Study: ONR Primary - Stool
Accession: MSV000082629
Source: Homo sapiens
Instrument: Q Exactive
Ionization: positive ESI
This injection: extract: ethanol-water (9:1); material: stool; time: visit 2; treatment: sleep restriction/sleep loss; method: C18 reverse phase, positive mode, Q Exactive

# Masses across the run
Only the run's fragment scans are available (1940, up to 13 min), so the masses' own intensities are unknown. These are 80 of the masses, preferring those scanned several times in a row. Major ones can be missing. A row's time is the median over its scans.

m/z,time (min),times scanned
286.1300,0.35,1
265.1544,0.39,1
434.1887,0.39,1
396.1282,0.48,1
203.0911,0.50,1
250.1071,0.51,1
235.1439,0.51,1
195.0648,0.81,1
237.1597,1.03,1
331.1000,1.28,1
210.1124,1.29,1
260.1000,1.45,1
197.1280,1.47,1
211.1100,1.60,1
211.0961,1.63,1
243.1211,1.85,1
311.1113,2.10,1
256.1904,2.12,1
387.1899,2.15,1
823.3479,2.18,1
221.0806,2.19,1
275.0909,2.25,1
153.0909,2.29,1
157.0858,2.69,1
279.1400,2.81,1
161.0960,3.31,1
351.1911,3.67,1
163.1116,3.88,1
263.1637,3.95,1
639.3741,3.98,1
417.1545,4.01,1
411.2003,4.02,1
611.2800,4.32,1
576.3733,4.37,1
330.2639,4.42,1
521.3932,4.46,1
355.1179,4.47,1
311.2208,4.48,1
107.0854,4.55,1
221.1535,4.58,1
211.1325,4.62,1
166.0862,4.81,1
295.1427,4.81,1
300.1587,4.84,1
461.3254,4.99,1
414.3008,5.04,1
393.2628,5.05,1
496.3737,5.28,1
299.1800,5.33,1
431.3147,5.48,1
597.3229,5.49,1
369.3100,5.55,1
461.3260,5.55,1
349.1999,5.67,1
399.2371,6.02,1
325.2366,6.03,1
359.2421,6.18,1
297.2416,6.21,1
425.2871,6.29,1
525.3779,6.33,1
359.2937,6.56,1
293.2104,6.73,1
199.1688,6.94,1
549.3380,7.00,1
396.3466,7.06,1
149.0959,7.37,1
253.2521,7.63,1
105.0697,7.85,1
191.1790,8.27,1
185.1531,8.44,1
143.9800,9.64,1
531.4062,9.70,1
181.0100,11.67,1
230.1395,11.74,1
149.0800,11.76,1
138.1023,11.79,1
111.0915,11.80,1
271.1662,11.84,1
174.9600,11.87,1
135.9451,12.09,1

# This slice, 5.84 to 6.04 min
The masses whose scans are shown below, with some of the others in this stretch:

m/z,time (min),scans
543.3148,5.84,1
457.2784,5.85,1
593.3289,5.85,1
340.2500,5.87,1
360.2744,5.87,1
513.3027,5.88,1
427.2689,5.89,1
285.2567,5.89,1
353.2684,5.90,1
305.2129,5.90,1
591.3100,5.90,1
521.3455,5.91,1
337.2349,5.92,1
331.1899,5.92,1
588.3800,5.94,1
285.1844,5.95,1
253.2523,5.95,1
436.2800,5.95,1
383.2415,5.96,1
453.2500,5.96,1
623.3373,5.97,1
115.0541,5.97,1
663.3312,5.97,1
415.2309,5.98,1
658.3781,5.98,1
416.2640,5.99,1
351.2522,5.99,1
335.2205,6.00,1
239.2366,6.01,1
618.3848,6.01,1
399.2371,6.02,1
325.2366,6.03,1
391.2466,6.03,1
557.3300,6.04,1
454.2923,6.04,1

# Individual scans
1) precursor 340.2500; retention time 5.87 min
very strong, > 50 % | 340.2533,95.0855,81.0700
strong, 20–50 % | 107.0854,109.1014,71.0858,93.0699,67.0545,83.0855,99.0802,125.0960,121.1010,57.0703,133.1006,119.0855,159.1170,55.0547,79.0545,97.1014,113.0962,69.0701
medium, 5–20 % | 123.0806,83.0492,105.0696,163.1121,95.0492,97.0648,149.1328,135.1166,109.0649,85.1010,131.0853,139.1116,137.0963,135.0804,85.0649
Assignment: By mass alone: 163.1121 C11H15O+, 149.1328 C11H17+, 139.1116 C9H15O+, 137.0963 C9H13O+, 135.1166 C10H15+, 135.0804 C9H11O+, 133.1006 C10H13+, 131.0853 C10H11+, 125.0960 C8H13O+, 123.0806 C8H11O+, 119.0855 C9H11+, 113.0962 C7H13O+, 109.1014 C8H13+, 109.0649 C7H9O+, 107.0854 C8H11+, 105.0696 C8H9+, 99.0802 C6H11O+, 97.1014 C7H13+, 97.0648 C6H9O+, 95.0855 C7H11+, 95.0492 C6H7O+, 93.0699 C7H9+, 85.1010 C6H13+, 85.0649 C5H9O+, 83.0855 C6H11+, 83.0492 C5H7O+, 81.0700 C6H9+, 79.0545 C6H7+, 71.0858 C5H11+, 69.0701 C5H9+, 67.0545 C5H7+, 57.0703 C4H9+, 55.0547 C4H7+.

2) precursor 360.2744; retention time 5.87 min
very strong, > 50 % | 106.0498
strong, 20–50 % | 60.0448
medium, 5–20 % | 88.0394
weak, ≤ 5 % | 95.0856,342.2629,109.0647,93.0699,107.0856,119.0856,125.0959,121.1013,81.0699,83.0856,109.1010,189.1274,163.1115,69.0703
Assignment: C19H38NO5+; most likely C19H37NO5 as [M+H]+. No structure assigned. Class: Carboxylic acids and derivatives.
Fragment ions:
106.0498: C3H8NO3+
95.0856: C7H11+
88.0394: C3H6NO2+
60.0448: C2H6NO+
Possible structures for C19H37NO5 [M+H]+ (probability):
O=C(CCCCCCCCCCCCCCCO)NC(CO)C(=O)O (in silico) 0.10
3-hydroxyhexadecanoyl serine, CCCCCCCCCCCCCC(O)CC(=O)NC(CO)C(=O)O (in silico) 0.04
other 0.86

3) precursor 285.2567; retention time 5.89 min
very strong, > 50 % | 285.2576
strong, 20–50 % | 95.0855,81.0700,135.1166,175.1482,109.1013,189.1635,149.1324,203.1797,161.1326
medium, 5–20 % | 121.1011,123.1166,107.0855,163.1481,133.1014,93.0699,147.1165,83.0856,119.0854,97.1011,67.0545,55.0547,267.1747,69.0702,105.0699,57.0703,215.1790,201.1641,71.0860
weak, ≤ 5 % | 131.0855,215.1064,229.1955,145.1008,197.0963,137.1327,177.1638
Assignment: Composition C21H33+; not identified further. Class: Steroids and steroid derivatives.
Fragment ions:
285.2576: precursor
229.1955: C17H25+ (C4H8 lost)
215.1790: C16H23+ (C5H10 lost)
203.1797: C15H23+ (C6H10 lost)
201.1641: C15H21+ (C6H12 lost)
189.1635: C14H21+ (C7H12 lost)
177.1638: C13H21+ (C8H12 lost)
175.1482: C13H19+ (C8H14 lost)
163.1481: C12H19+ (C9H14 lost)
161.1326: C12H17+ (C9H16 lost)
149.1324: C11H17+ (C10H16 lost)
147.1165: C11H15+ (C10H18 lost)
145.1008: C11H13+ (C10H20 lost)
137.1327: C10H17+ (C11H16 lost)
135.1166: C10H15+ (C11H18 lost)
133.1014: C10H13+ (C11H20 lost)
131.0855: C10H11+ (C11H22 lost)
123.1166: C9H15+ (C12H18 lost)
119.0854: C9H11+ (C12H22 lost)
109.1013: C8H13+ (C13H20 lost)
107.0855: C8H11+ (C13H22 lost)
105.0699: C8H9+ (C13H24 lost)
97.1011: C7H13+ (C14H20 lost)
95.0855: C7H11+ (C14H22 lost)
93.0699: C7H9+ (C14H24 lost)
83.0856: C6H11+
81.0700: C6H9+
71.0860: C5H11+
69.0702: C5H9+
67.0545: C5H7+
57.0703: C4H9+
55.0547: C4H7+
Possible structures (probability):
pregnanediol, CC(O)C1CCC2C3CCC4CC(O)CCC4(C)C3CCC12C as [M+H-2H2O]+ 0.45
5alpha-pregnene-3beta-ol, C=CC1CCC2C3CCC4CC(O)CCC4(C)C3CCC12C as [M+H-H2O]+ 0.04
other 0.51

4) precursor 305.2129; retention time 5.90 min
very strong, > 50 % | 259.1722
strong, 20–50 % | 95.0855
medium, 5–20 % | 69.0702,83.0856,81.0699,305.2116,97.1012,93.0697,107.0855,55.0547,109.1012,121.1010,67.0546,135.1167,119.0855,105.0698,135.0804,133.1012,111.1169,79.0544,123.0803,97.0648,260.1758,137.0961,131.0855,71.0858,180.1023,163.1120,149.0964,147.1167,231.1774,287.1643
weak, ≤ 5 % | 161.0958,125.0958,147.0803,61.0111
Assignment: C16H33O3S+; most likely C16H32O3S as [M+H]+. No structure assigned.
Fragment ions:
305.2116: precursor
259.1722: C14H27O2S+ (C2H6O lost)
231.1774: C13H27OS+ (C3H6O2 lost)
163.1120: C11H15O+
149.0964: C10H13O+
147.1167: C11H15+
137.0961: C9H13O+
135.1167: C10H15+
135.0804: C9H11O+
133.1012: C10H13+
131.0855: C10H11+
125.0958: C8H13O+
123.0803: C8H11O+
119.0855: C9H11+
111.1169: C8H15+ (C8H18O3S lost)
109.1012: C8H13+
107.0855: C8H11+
105.0698: C8H9+
97.1012: C7H13+
97.0648: C6H9O+
95.0855: C7H11+
93.0697: C7H9+
83.0856: C6H11+
81.0699: C6H9+
79.0544: C6H7+
71.0858: C5H11+
69.0702: C5H9+
67.0546: C5H7+
61.0111: C2H5S+
55.0547: C4H7+

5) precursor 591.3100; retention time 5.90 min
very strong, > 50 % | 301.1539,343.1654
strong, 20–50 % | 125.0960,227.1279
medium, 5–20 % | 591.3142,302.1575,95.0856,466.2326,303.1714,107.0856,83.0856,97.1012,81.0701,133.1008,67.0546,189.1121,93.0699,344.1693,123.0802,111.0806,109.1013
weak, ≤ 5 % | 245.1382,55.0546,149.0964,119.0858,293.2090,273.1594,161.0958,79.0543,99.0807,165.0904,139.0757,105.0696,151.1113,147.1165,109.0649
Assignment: Best ion formula, uncertain: C31H47N2O7S+. This spectrum alone may not be enough to confirm it.
Fragment ions:
591.3142: precursor
343.1654: C19H23N2O4+
301.1539: C17H21N2O3+
273.1594: C16H21N2O2+
245.1382: C12H21O5+
227.1279: C12H19O4+
189.1121: C9H17O4+
165.0904: C10H13O2+
161.0958: C11H13O+
151.1113: C10H15O+
149.0964: C10H13O+
139.0757: C8H11O2+
133.1008: C10H13+
125.0960: C8H13O+
123.0802: C8H11O+
119.0858: C9H11+
111.0806: C7H11O+
109.1013: C8H13+
107.0856: C8H11+
105.0696: C8H9+
99.0807: C6H11O+
97.1012: C7H13+
95.0856: C7H11+
93.0699: C7H9+
83.0856: C6H11+
81.0701: C6H9+
79.0543: C6H7+
67.0546: C5H7+
55.0546: C4H7+

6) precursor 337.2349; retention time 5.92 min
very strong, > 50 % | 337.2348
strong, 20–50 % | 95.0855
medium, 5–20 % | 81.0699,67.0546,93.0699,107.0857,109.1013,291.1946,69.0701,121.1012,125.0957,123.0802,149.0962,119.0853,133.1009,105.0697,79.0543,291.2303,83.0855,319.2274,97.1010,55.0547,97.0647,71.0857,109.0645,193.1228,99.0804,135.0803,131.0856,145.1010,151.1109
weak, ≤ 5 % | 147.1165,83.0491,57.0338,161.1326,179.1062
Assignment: Ranked ion formulas (unconfirmed): C18H34NaO4+ 0.17. Losses from the precursor: CH2O2 to 291.2303, C2H6O to 291.1946. By mass alone: 135.0803 C9H11O+, 133.1009 C10H13+, 131.0856 C10H11+, 125.0957 C8H13O+, 123.0802 C8H11O+, 119.0853 C9H11+, 109.1013 C8H13+, 109.0645 C7H9O+, 107.0857 C8H11+, 105.0697 C8H9+, 99.0804 C6H11O+, 97.1010 C7H13+, 97.0647 C6H9O+, 95.0855 C7H11+, 93.0699 C7H9+, 83.0855 C6H11+, 83.0491 C5H7O+, 81.0699 C6H9+, 79.0543 C6H7+, 71.0857 C5H11+, 69.0701 C5H9+, 67.0546 C5H7+, 57.0338 C3H5O+, 55.0547 C4H7+.

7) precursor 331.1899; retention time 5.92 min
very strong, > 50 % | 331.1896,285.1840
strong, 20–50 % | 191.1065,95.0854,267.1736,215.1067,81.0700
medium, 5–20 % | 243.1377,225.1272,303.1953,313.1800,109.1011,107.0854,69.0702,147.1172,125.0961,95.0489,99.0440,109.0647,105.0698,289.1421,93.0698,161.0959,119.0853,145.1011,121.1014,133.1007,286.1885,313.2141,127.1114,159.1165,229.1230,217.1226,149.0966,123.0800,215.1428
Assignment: C20H27O4+; most likely C20H26O4 as [M+H]+. No structure assigned.
Fragment ions:
331.1896: precursor
313.1800: C20H25O3+ (H2O lost)
303.1953: C19H27O3+ (CO lost)
285.1840: C19H25O2+ (CH2O2 lost)
267.1736: C19H23O+ (CH2O2 + H2O lost)
243.1377: C16H19O2+ (C4H8O2 lost)
229.1230: C15H17O2+ (C5H10O2 lost)
225.1272: C16H17O+ (C4H10O3 lost)
217.1226: C14H17O2+ (C6H10O2 lost)
215.1428: C15H19O+ (C5H8O3 lost)
215.1067: C14H15O2+ (C6H12O2 lost)
191.1065: C12H15O2+ (C8H12O2 lost)
161.0959: C11H13O+ (C9H14O3 lost)
159.1165: C12H15+ (C8H12O4 lost)
149.0966: C10H13O+ (C10H14O3 lost)
147.1172: C11H15+ (C9H12O4 lost)
145.1011: C11H13+ (C9H14O4 lost)
133.1007: C10H13+ (C10H14O4 lost)
127.1114: C8H15O+
125.0961: C8H13O+
123.0800: C8H11O+
119.0853: C9H11+
109.1011: C8H13+
109.0647: C7H9O+
107.0854: C8H11+
105.0698: C8H9+
99.0440: C5H7O2+
95.0854: C7H11+
95.0489: C6H7O+
93.0698: C7H9+
81.0700: C6H9+
69.0702: C5H9+
Possible structures for C20H26O4 [M+H]+ (probability):
Carnosol, CC(C)c1cc2c(c(O)c1O)C13CCCC(C)(C)C1CC2OC3=O 0.46
CC(C)c1cc2c(c(O)c1O)C1C3CCC(C)(C)C1CC2OC3=O 0.05
other 0.49

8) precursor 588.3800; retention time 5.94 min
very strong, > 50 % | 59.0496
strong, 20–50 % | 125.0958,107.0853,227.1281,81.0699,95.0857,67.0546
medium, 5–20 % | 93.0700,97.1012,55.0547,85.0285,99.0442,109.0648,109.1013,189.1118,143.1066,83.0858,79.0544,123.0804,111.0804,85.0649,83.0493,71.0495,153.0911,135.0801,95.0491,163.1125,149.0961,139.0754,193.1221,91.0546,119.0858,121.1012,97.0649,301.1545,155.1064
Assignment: Ranked ion formulas (unconfirmed): C34H55NO5P+ 0.28. By mass alone: 155.1064 C9H15O2+, 153.0911 C9H13O2+, 149.0961 C10H13O+, 143.1066 C8H15O2+, 135.0801 C9H11O+, 125.0958 C8H13O+, 123.0804 C8H11O+, 119.0858 C9H11+, 111.0804 C7H11O+, 109.1013 C8H13+, 109.0648 C7H9O+, 107.0853 C8H11+, 99.0442 C5H7O2+, 97.1012 C7H13+, 97.0649 C6H9O+, 95.0857 C7H11+, 95.0491 C6H7O+, 93.0700 C7H9+, 91.0546 C7H7+, 85.0649 C5H9O+, 85.0285 C4H5O2+, 83.0858 C6H11+, 83.0493 C5H7O+, 81.0699 C6H9+, 79.0544 C6H7+, 71.0495 C4H7O+, 67.0546 C5H7+, 59.0496 C3H7O+, 55.0547 C4H7+.

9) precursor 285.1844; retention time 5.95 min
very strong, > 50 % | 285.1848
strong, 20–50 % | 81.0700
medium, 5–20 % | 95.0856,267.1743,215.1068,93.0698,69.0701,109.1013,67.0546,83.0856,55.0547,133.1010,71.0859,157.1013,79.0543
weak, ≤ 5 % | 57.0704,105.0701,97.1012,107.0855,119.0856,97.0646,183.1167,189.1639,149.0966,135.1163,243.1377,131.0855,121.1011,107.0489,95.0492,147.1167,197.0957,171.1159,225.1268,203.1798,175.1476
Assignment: Composition C19H25O2+; not identified further.
Fragment ions:
285.1848: precursor
267.1743: C19H23O+ (H2O lost)
243.1377: C16H19O2+ (C3H6 lost)
225.1268: C16H17O+ (C3H8O lost)
215.1068: C14H15O2+ (C5H10 lost)
203.1798: C15H23+ (C4H2O2 lost)
197.0957: C14H13O+ (C5H12O lost)
189.1639: C14H21+ (C5H4O2 lost)
183.1167: C14H15+ (C5H10O2 lost)
175.1476: C13H19+ (C6H6O2 lost)
171.1159: C13H15+ (C6H10O2 lost)
157.1013: C12H13+ (C7H12O2 lost)
149.0966: C10H13O+ (C9H12O lost)
147.1167: C11H15+ (C8H10O2 lost)
135.1163: C10H15+ (C9H10O2 lost)
133.1010: C10H13+ (C9H12O2 lost)
131.0855: C10H11+ (C9H14O2 lost)
119.0856: C9H11+ (C10H14O2 lost)
109.1013: C8H13+ (C11H12O2 lost)
107.0855: C8H11+ (C11H14O2 lost)
107.0489: C7H7O+ (C12H18O lost)
105.0701: C8H9+ (C11H16O2 lost)
97.1012: C7H13+ (C12H12O2 lost)
97.0646: C6H9O+ (C13H16O lost)
95.0856: C7H11+ (C12H14O2 lost)
95.0492: C6H7O+ (C13H18O lost)
93.0698: C7H9+ (C12H16O2 lost)
83.0856: C6H11+
81.0700: C6H9+
79.0543: C6H7+
71.0859: C5H11+
69.0701: C5H9+
67.0546: C5H7+
57.0704: C4H9+
55.0547: C4H7+

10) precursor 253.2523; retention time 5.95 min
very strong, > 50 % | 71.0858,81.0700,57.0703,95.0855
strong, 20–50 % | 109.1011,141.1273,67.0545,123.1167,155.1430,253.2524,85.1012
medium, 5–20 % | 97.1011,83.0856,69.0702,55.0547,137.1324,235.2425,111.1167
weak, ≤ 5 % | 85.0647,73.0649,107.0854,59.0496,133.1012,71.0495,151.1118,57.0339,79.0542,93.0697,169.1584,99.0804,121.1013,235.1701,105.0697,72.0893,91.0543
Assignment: Composition C17H33O+; not identified further. Class: Fatty Acyls.
Fragment ions:
253.2524: precursor
235.2425: C17H31+ (H2O lost)
155.1430: C10H19O+ (C7H14 lost)
141.1273: C9H17O+ (C8H16 lost)
137.1324: C10H17+ (C7H16O lost)
123.1167: C9H15+ (C8H18O lost)
111.1167: C8H15+ (C9H18O lost)
109.1011: C8H13+ (C9H20O lost)
107.0854: C8H11+
97.1011: C7H13+ (C10H20O lost)
95.0855: C7H11+ (C10H22O lost)
85.1012: C6H13+ (C11H20O lost)
85.0647: C5H9O+ (C12H24 lost)
83.0856: C6H11+ (C11H22O lost)
81.0700: C6H9+ (C11H24O lost)
73.0649: C4H9O+ (C13H24 lost)
71.0858: C5H11+ (C12H22O lost)
69.0702: C5H9+ (C12H24O lost)
67.0545: C5H7+ (C12H26O lost)
57.0703: C4H9+ (C13H24O lost)
55.0547: C4H7+ (C13H26O lost)

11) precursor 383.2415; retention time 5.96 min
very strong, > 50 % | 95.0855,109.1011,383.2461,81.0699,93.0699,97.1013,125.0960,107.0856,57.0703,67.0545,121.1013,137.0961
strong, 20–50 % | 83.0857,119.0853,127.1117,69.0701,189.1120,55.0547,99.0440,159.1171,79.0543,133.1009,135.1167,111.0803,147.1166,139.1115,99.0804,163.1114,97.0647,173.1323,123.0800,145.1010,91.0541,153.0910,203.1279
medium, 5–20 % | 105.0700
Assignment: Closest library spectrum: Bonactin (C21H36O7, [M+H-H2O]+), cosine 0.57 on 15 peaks; too weak to name it. Ranked ion formulas (unconfirmed): C21H35O6+ 0.81. Under C21H35O6+: fragments: 203.1279 C10H19O4+, 189.1120 C9H17O4+, 173.1323 C13H17+, 163.1114 C11H15O+, 159.1171 C12H15+, 153.0910 C9H13O2+, 147.1166 C11H15+, 145.1010 C11H13+, 139.1115 C9H15O+, 137.0961 C9H13O+, 135.1167 C10H15+, 133.1009 C10H13+, 127.1117 C8H15O+, 125.0960 C8H13O+, 123.0800 C8H11O+, 119.0853 C9H11+, 111.0803 C7H11O+, 109.1011 C8H13+, 107.0856 C8H11+, 105.0700 C8H9+, 99.0804 C6H11O+, 99.0440 C5H7O2+, 97.1013 C7H13+, 97.0647 C6H9O+, 95.0855 C7H11+, 93.0699 C7H9+, 91.0541 C7H7+, 83.0857 C6H11+, 81.0699 C6H9+, 79.0543 C6H7+, 69.0701 C5H9+, 67.0545 C5H7+, 57.0703 C4H9+, 55.0547 C4H7+.

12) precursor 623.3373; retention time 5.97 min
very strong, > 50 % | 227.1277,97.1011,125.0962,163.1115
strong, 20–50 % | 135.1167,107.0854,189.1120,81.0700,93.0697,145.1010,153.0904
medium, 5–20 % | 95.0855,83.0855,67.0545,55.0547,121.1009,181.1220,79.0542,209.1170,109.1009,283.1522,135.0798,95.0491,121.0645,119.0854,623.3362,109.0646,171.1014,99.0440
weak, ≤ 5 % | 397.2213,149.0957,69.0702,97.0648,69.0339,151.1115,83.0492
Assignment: C31H52NaO11+; most likely C31H52O11 as [M+Na]+. No structure assigned. This scan alone may not settle the call.
Fragment ions:
623.3362: precursor
397.2213: C21H33O7+
283.1522: C13H24NaO5+
227.1277: C12H19O4+
209.1170: C12H17O3+
189.1120: C9H17O4+
181.1220: C11H17O2+
171.1014: C9H15O3+
163.1115: C11H15O+
153.0904: C9H13O2+
149.0957: C10H13O+
145.1010: C11H13+
135.1167: C10H15+
135.0798: C9H11O+
125.0962: C8H13O+
121.0645: C8H9O+
119.0854: C9H11+
109.1009: C8H13+
109.0646: C7H9O+
107.0854: C8H11+
99.0440: C5H7O2+
97.1011: C7H13+
97.0648: C6H9O+
95.0855: C7H11+
95.0491: C6H7O+
93.0697: C7H9+
83.0855: C6H11+
81.0700: C6H9+
79.0542: C6H7+
69.0702: C5H9+
67.0545: C5H7+
55.0547: C4H7+

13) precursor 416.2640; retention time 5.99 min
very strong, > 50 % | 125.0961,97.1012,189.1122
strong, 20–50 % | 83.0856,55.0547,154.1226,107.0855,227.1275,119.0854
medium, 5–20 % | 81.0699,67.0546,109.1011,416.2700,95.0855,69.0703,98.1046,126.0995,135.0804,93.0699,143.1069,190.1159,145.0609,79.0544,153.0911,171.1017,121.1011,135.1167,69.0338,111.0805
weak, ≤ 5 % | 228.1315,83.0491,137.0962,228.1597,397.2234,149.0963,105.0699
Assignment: Best ion formula, uncertain: C21H38NO7+.
Fragment ions:
227.1275: C12H19O4+ (C9H19NO3 lost)
189.1122: C9H17O4+
171.1017: C9H15O3+
154.1226: C9H16NO+
153.0911: C9H13O2+
143.1069: C8H15O2+
135.1167: C10H15+
135.0804: C9H11O+
125.0961: C8H13O+
119.0854: C9H11+
111.0805: C7H11O+
109.1011: C8H13+
107.0855: C8H11+
97.1012: C7H13+
95.0855: C7H11+
93.0699: C7H9+
83.0856: C6H11+
83.0491: C5H7O+
81.0699: C6H9+
79.0544: C6H7+
69.0703: C5H9+
69.0338: C4H5O+
67.0546: C5H7+
55.0547: C4H7+

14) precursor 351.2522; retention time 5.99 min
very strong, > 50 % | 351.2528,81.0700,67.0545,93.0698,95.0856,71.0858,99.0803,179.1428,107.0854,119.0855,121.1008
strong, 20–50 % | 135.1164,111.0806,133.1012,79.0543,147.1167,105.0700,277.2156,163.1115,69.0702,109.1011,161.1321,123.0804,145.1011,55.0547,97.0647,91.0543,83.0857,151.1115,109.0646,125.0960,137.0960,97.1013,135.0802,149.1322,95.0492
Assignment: Composition C21H35O4+; not identified further.
Fragment ions:
351.2528: precursor
277.2156: C18H29O2+ (C3H6O2 lost)
179.1428: C12H19O+ (C9H16O3 lost)
163.1115: C11H15O+ (C10H20O3 lost)
161.1321: C12H17+ (C9H18O4 lost)
151.1115: C10H15O+
149.1322: C11H17+
147.1167: C11H15+
145.1011: C11H13+
137.0960: C9H13O+
135.1164: C10H15+
135.0802: C9H11O+
133.1012: C10H13+
125.0960: C8H13O+
123.0804: C8H11O+
119.0855: C9H11+
111.0806: C7H11O+
109.1011: C8H13+
109.0646: C7H9O+
107.0854: C8H11+
105.0700: C8H9+
99.0803: C6H11O+
97.1013: C7H13+
97.0647: C6H9O+
95.0856: C7H11+
95.0492: C6H7O+
93.0698: C7H9+
91.0543: C7H7+
83.0857: C6H11+
81.0700: C6H9+
79.0543: C6H7+
71.0858: C5H11+
69.0702: C5H9+
67.0545: C5H7+
55.0547: C4H7+

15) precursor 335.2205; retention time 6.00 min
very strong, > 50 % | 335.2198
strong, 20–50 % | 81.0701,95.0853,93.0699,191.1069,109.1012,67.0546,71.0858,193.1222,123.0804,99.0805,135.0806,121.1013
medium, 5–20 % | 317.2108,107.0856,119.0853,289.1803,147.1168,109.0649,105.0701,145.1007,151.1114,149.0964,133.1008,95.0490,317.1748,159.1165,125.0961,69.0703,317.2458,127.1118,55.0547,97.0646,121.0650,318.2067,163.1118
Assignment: C20H31O4+; most likely C20H30O4 as [M+H]+. No structure assigned.
Fragment ions:
335.2198: precursor
317.2108: C20H29O3+ (H2O lost)
289.1803: C18H25O3+ (C2H6O lost)
193.1222: C12H17O2+ (C8H14O2 lost)
191.1069: C12H15O2+ (C8H16O2 lost)
163.1118: C11H15O+ (C9H16O3 lost)
159.1165: C12H15+ (C8H16O4 lost)
151.1114: C10H15O+ (C10H16O3 lost)
149.0964: C10H13O+ (C10H18O3 lost)
147.1168: C11H15+ (C9H16O4 lost)
145.1007: C11H13+ (C9H18O4 lost)
135.0806: C9H11O+
133.1008: C10H13+
127.1118: C8H15O+
125.0961: C8H13O+
123.0804: C8H11O+
121.0650: C8H9O+
119.0853: C9H11+
109.1012: C8H13+
109.0649: C7H9O+
107.0856: C8H11+
105.0701: C8H9+
99.0805: C6H11O+
97.0646: C6H9O+
95.0853: C7H11+
95.0490: C6H7O+
93.0699: C7H9+
81.0701: C6H9+
71.0858: C5H11+
69.0703: C5H9+
67.0546: C5H7+
55.0547: C4H7+

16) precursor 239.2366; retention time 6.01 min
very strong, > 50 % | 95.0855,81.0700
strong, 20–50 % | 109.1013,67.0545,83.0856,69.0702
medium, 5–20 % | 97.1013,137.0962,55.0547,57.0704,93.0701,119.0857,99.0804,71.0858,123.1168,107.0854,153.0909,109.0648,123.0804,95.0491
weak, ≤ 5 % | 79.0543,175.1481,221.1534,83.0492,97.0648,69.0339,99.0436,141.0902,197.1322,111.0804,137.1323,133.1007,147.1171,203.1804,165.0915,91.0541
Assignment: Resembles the [M+H]+ spectrum of FA 18:2 (m/z 281.2475); the precursor differs by -C2H2O. (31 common, 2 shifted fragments) Likely C16H30O, observed as [M+H]+. The formula is firmer than the structure.
Fragment ions:
137.1323: C10H17+ (C6H14O lost)
123.1168: C9H15+ (C7H16O lost)
111.0804: C7H11O+ (C9H20 lost)
109.1013: C8H13+ (C8H18O lost)
107.0854: C8H11+
99.0804: C6H11O+ (C10H20 lost)
97.1013: C7H13+ (C9H18O lost)
97.0648: C6H9O+ (C10H22 lost)
95.0855: C7H11+ (C9H20O lost)
93.0701: C7H9+
83.0856: C6H11+ (C10H20O lost)
83.0492: C5H7O+ (C11H24 lost)
81.0700: C6H9+ (C10H22O lost)
79.0543: C6H7+
71.0858: C5H11+ (C11H20O lost)
69.0702: C5H9+ (C11H22O lost)
69.0339: C4H5O+ (C12H26 lost)
67.0545: C5H7+ (C11H24O lost)
57.0704: C4H9+ (C12H22O lost)
55.0547: C4H7+ (C12H24O lost)

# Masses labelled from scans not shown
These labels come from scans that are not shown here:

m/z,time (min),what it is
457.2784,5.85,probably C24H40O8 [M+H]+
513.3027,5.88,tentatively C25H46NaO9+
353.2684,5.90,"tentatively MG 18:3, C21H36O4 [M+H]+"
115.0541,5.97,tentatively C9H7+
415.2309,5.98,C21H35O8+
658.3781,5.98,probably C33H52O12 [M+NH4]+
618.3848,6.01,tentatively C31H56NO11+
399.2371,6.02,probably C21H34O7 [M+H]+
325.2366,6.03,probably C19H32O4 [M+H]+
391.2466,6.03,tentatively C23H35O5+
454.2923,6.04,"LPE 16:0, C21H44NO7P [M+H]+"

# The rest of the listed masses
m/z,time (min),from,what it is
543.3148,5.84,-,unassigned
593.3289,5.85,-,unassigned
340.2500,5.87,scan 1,unassigned
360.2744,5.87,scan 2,probably C19H37NO5 [M+H]+
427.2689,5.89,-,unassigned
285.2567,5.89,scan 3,C21H33+
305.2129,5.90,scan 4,probably C16H32O3S [M+H]+
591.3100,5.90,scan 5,tentatively C31H47N2O7S+
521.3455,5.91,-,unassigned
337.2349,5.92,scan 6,unassigned
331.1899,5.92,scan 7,probably C20H26O4 [M+H]+
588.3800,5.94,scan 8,unassigned
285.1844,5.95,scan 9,C19H25O2+
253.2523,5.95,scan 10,C17H33O+
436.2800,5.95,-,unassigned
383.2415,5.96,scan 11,unassigned
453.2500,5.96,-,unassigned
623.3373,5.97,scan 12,probably C31H52O11 [M+Na]+
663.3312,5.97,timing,probably [M+Na]+ of the molecule that gives 658.3781 (C33H52O12)
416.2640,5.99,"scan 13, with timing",probably [M+NH4]+ of the molecule that gives 399.2371 (C21H34O7)
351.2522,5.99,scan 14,C21H35O4+
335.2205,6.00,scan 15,probably C20H30O4 [M+H]+
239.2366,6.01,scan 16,probably C16H30O [M+H]+
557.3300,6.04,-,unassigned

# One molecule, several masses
- At 5.98 min, 2 masses probably come from one molecule, C33H52O12: 658.3781 [M+NH4]+ and 663.3312 [M+Na]+.
- At 6.02 min, 2 masses probably come from one molecule, C21H34O7: 399.2371 [M+H]+ and 416.2640 [M+NH4]+.